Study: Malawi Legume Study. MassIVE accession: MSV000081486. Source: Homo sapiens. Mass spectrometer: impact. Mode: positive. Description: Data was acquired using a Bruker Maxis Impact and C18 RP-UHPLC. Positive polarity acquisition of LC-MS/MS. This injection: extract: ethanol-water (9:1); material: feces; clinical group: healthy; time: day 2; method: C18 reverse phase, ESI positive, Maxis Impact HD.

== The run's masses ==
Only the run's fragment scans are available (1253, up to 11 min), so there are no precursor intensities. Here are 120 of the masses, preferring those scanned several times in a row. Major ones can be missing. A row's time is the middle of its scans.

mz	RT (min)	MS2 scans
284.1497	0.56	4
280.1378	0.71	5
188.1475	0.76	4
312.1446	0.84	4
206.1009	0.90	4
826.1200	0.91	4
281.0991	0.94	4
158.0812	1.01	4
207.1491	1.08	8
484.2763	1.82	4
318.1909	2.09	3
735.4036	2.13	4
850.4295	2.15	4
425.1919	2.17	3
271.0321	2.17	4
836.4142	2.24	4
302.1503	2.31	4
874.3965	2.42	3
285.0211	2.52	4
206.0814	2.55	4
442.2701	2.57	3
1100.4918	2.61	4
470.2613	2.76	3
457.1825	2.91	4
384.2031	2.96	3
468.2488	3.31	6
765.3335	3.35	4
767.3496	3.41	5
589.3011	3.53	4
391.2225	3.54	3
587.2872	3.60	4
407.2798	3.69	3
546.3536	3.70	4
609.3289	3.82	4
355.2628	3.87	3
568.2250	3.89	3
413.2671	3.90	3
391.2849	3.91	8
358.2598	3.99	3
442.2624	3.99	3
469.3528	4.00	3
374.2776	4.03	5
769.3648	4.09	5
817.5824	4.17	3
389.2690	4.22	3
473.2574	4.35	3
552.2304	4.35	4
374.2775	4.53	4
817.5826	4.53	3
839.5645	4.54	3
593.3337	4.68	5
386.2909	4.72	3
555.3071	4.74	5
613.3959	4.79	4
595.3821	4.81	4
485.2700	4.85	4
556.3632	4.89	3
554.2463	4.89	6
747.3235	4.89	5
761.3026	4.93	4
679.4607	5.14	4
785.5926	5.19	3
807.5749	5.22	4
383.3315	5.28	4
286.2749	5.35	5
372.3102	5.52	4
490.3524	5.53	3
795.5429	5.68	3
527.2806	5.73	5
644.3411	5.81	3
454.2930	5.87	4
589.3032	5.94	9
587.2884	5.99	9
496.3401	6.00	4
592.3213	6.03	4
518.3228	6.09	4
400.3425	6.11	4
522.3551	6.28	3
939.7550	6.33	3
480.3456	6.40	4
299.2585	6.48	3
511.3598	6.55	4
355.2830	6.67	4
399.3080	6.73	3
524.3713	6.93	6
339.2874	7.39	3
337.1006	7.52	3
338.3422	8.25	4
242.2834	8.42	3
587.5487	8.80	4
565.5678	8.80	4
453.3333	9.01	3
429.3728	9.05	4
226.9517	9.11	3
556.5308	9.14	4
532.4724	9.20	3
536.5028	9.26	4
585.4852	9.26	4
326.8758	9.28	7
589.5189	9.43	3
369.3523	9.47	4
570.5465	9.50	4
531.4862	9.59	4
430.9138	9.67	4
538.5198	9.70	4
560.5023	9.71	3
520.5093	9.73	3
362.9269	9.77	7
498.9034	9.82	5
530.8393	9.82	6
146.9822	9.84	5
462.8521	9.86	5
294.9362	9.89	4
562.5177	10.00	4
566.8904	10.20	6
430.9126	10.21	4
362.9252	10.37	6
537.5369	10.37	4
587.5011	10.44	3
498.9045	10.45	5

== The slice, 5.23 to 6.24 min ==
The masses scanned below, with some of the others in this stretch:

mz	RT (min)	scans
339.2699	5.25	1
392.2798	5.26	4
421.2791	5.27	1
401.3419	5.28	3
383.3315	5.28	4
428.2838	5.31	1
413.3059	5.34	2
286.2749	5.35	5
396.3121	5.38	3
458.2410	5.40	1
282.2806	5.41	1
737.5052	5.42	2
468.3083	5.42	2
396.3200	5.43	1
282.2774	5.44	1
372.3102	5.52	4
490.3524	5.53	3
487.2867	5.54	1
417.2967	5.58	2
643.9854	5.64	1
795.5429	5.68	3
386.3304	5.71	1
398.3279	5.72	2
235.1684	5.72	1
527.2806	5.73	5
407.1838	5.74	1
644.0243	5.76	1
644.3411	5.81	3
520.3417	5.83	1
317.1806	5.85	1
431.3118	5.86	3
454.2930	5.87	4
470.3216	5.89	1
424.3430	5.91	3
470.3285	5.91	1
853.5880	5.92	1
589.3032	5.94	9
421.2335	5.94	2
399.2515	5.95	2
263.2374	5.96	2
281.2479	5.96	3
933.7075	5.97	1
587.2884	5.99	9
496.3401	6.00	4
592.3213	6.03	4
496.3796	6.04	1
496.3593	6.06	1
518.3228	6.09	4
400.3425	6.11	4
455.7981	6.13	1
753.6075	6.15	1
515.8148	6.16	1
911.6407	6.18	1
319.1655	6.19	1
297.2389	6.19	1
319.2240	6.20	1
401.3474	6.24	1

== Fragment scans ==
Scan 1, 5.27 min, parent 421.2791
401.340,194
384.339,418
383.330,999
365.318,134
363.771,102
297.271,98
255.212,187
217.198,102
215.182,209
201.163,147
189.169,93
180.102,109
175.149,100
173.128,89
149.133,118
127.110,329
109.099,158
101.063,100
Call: Fragments with one fitting formula: 149.133 C11H17+.

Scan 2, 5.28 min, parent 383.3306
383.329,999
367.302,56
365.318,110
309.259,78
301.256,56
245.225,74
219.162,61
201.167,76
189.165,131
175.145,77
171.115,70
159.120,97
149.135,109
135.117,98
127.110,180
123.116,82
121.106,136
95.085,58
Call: Ion formula C27H43O+; adduct and structure open.

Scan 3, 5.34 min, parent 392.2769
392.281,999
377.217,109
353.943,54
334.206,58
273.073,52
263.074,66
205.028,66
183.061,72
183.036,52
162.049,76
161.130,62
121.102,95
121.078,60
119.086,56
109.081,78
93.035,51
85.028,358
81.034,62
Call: Best ion formula, uncertain: C23H38NO4+. This scan alone may not settle the call.

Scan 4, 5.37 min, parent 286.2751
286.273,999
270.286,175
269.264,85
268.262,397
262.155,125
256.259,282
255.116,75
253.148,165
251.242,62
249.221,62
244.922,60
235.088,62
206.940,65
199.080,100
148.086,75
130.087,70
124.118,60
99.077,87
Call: Ion formula C17H36NO2+; adduct and structure open.

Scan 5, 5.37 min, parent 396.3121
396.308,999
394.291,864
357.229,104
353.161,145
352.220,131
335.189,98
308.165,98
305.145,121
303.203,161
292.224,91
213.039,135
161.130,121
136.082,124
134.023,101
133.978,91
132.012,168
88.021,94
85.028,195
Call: Best ion formula, uncertain: C23H42NO4+. This scan alone may not settle the call. Much of the strong signal is not assigned to this ion.

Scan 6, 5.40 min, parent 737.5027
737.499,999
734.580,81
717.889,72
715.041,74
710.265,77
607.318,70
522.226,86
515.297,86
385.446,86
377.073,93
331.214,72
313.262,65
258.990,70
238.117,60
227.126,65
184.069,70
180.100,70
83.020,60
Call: Best ion formula, uncertain: C36H74NaO13+. This ion alone may not settle the call.

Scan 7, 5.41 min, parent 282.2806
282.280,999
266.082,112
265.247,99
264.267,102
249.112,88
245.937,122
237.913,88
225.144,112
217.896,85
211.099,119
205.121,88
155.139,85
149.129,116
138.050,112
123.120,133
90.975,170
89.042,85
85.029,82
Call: Ion formula C18H36NO+; adduct and structure open. This scan alone may not settle the call.

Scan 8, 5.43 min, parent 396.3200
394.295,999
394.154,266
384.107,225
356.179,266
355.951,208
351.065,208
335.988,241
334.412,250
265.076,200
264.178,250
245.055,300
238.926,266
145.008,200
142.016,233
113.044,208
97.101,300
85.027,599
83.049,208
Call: Fragments with one fitting formula: 97.101 C7H13+.

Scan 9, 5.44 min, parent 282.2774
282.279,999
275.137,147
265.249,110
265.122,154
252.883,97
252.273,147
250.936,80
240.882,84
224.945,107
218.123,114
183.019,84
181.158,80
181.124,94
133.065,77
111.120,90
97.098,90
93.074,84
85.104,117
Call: Best ion formula, uncertain: C18H36NO+. This scan alone may not settle the call.

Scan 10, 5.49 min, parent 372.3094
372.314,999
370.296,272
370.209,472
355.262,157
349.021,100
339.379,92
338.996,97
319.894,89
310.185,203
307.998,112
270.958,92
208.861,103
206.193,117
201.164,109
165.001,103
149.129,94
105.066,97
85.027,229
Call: Ion formula C21H42NO4+; adduct and structure open. This scan alone may not settle the call.

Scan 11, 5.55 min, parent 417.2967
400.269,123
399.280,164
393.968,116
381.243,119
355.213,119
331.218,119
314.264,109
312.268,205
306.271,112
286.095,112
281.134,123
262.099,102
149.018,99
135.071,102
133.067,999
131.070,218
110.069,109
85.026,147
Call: Best ion formula, uncertain: C26H41O4+. This scan alone may not settle the call. Much of the strong signal is not assigned to this ion.

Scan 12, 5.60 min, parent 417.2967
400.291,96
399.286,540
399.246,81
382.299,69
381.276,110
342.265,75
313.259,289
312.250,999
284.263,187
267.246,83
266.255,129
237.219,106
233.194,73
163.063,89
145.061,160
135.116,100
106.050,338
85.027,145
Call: Ion C21H41N2O6+, likely [M+H]+ of C21H40N2O6; structure open. Confidence 0.91. Class: Carboxylic acids and derivatives.
Chance of each structure for C21H40N2O6 [M+H]+:
CCCCCCCCCCCCCC(O)CC(=O)NCC(=O)NC(CO)C(=O)O (in silico): 0.20
CC(C)CCCCCCCCCCC(O)CC(=O)NCC(=O)NC(CO)C(=O)O (in silico): 0.04
none of these: 0.76
Fragment ions:
85.027 C4H5O2+
106.050 C3H8NO3+
135.116 C10H15+
145.061 C5H9N2O3+
342.265 C19H36NO4+ (loss of C2H5NO2)
381.276 C21H37N2O4+ (loss of 2 H2O)
399.286 C21H39N2O5+ (loss of H2O)

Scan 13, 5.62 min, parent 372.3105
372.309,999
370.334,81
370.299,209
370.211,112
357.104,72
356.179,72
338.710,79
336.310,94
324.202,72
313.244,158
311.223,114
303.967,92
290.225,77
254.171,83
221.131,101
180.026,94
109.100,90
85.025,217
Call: Best ion formula, uncertain: C21H42NO4+.

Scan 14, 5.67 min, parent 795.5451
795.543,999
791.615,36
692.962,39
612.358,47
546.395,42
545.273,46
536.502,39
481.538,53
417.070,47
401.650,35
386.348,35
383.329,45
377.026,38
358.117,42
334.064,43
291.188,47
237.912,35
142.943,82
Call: Best ion formula, uncertain: C39H80NaO14+. This ion alone may not settle the call.

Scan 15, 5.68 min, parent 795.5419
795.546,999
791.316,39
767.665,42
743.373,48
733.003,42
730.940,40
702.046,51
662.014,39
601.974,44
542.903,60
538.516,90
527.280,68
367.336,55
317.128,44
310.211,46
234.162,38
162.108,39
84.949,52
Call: Best ion formula, uncertain: C39H80NaO14+. This ion alone may not settle the call.

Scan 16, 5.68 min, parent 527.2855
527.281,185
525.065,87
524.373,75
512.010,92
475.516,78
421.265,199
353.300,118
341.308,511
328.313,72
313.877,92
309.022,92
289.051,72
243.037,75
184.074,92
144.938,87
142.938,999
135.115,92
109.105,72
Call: Best ion formula, uncertain: C27H43O10+. The call may need more than this one scan. Much of the strong signal is not assigned to this ion.

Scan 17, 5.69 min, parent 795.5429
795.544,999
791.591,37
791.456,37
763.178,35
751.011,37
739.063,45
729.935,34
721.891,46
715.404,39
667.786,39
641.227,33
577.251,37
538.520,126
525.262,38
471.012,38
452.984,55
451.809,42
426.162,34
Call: Best ion formula, uncertain: C39H80NaO14+. This ion alone may not settle the call.

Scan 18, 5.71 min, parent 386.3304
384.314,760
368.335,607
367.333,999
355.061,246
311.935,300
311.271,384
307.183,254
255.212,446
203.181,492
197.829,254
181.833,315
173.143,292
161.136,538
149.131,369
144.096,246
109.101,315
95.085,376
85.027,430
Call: Fragments with one fitting formula: 95.085 C7H11+.

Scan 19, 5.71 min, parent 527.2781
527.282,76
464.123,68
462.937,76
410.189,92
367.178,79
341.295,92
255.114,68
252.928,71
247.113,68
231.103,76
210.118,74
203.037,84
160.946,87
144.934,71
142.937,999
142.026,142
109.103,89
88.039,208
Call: Fragments with one fitting formula: 88.039 C3H6NO2+.

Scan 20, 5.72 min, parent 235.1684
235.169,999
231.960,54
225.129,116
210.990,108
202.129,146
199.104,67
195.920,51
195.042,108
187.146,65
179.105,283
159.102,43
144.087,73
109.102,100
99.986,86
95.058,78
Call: Ion formula C15H23O2+; adduct and structure open. This scan alone may not settle the call.

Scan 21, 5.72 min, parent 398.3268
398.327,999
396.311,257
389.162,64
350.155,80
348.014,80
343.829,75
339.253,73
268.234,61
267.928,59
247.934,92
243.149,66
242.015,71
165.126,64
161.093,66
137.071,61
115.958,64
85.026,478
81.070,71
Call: Best ion formula, uncertain: C23H44NO4+.

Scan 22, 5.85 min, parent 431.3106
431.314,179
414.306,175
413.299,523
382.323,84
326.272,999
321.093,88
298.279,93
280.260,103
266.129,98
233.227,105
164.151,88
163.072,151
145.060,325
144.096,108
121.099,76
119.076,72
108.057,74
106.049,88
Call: Ion formula C22H43N2O6+; adduct and structure open. This scan alone may not settle the call.

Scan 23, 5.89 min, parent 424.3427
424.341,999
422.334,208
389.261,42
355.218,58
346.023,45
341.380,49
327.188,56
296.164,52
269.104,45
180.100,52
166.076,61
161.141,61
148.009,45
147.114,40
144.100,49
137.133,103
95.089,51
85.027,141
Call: Best ion formula, uncertain: C25H46NO4+.

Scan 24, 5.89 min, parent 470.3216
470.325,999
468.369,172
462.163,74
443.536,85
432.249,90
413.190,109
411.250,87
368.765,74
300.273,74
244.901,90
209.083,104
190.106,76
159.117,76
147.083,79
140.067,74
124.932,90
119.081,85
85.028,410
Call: Neutral losses: C3H9N to 411.250. Fragments with one fitting formula: 159.117 C12H15+, 85.028 C4H5O2+.

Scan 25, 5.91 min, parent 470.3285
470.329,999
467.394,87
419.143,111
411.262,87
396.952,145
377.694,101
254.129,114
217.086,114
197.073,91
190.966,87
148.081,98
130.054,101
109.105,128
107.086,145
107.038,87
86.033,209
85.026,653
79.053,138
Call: Best ion formula, uncertain: C29H44NO4+. This scan alone may not settle the call.

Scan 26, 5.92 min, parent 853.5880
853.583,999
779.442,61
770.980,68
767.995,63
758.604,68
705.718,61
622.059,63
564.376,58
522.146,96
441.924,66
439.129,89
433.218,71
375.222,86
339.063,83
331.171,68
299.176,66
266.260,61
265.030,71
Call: Ion formula C42H86NaO15+; adduct and structure open. This ion alone may not settle the call.

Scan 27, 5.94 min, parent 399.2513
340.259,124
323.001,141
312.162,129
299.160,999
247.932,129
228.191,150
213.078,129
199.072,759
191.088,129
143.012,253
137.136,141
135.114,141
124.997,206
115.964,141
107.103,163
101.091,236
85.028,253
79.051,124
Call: [M+H]+ of C18H39O7P; a weak lead is Tri(butoxyethyl)phosphate, CCCCOCCOP(=O)(OCCOCCCC)OCCOCCCC or something close to it.

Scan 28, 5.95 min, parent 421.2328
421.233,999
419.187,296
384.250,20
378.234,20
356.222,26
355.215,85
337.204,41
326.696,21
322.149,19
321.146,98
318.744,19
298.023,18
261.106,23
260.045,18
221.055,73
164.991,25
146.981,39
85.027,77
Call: Elutes with scan 27, and together they fit one molecule, C18H39O7P, as [M+H]+ there and [M+Na]+ here. That would make the ion C18H39NaO7P+.

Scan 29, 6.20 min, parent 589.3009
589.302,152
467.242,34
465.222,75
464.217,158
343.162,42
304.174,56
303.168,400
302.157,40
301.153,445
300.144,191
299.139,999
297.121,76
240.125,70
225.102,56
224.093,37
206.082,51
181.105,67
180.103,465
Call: [M+H]+ of C33H40N4O6; a weak lead is C=CC1=C(C)C(Cc2[nH]c(Cc3[nH]c(C=C4NC(=O)C(C)=C4CC)c(C)c3CCC(=O)O)c(CCC(=O)O)c2C)NC1=O or something close to it. Confidence 0.51. Class: Tetrapyrroles and derivatives.
Fragment ions:
180.103 C10H14NO2+
206.082 C11H12NO3+
225.102 C14H13N2O+
240.125 C12H18NO4+
299.139 C17H19N2O3+
301.153 C17H21N2O3+
343.162 C14H23N4O6+
464.217 C26H30N3O5+ (loss of C7H11NO)
589.302 C33H41N4O6+ precursor

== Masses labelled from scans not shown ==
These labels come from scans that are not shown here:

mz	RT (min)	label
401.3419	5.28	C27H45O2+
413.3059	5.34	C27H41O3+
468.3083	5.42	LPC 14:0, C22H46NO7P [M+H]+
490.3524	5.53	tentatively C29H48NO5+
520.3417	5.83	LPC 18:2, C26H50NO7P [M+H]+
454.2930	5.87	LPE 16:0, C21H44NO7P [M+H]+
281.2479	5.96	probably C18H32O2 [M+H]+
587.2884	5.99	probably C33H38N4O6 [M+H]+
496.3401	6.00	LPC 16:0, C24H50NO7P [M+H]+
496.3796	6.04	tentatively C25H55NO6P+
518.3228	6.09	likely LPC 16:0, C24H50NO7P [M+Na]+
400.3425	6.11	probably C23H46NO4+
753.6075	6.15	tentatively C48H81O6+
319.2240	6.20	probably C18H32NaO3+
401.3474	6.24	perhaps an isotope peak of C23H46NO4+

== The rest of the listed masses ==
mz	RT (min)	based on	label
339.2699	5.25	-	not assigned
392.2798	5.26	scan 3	tentatively C23H38NO4+
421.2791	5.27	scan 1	not assigned
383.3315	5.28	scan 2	probably C27H43O+
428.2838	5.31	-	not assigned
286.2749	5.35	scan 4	probably C17H36NO2+
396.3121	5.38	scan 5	tentatively C23H42NO4+ (the spectrum may be mixed)
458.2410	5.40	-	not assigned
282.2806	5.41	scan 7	probably C18H36NO+
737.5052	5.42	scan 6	tentatively C36H74NaO13+
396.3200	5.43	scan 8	not assigned
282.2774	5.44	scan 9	tentatively C18H36NO+
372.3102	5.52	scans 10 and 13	probably C21H42NO4+
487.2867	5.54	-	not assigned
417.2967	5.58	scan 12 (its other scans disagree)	probably C21H40N2O6 [M+H]+
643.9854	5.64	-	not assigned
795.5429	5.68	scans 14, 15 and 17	tentatively C39H80NaO14+
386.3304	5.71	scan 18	not assigned
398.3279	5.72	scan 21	tentatively C23H44NO4+
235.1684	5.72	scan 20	probably C15H23O2+
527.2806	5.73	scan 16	tentatively C27H43O10+ (the spectrum may be mixed)
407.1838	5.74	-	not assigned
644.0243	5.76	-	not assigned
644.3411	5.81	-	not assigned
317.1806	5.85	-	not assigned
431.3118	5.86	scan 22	probably C22H43N2O6+
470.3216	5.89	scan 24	not assigned
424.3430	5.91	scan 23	tentatively C25H46NO4+
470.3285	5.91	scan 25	tentatively C29H44NO4+
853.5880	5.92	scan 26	probably C42H86NaO15+
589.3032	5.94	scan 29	tentatively C=CC1=C(C)C(Cc2[nH]c(Cc3[nH]c(C=C4NC(=O)C(C)=C4CC)c(C)c3CCC(=O)O)c(CCC(=O)O)c2C)NC1=O or an isomer, C33H40N4O6 [M+H]+
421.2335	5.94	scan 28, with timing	probably [M+Na]+ of the molecule that gives 399.2515 (tentatively Tri(butoxyethyl)phosphate or an isomer), usually a lab contaminant
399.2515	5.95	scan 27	tentatively Tri(butoxyethyl)phosphate or an isomer, C18H39O7P [M+H]+, usually a lab contaminant
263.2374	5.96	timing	probably [M+H-H2O]+ of the molecule that gives 281.2479 (C18H32O2)
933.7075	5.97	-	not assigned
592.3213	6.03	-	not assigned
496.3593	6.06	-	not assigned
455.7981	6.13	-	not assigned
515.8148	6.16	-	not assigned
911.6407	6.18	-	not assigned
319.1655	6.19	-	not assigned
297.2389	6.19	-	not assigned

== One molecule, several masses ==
- At 5.95 min, 2 masses probably come from one molecule, tentatively Tri(butoxyethyl)phosphate or an isomer (C18H39O7P), usually a lab contaminant: 399.2515 [M+H]+ and 421.2335 [M+Na]+.
- At 5.96 min, 2 masses probably come from one molecule, C18H32O2: 281.2479 [M+H]+ and 263.2374 [M+H-H2O]+.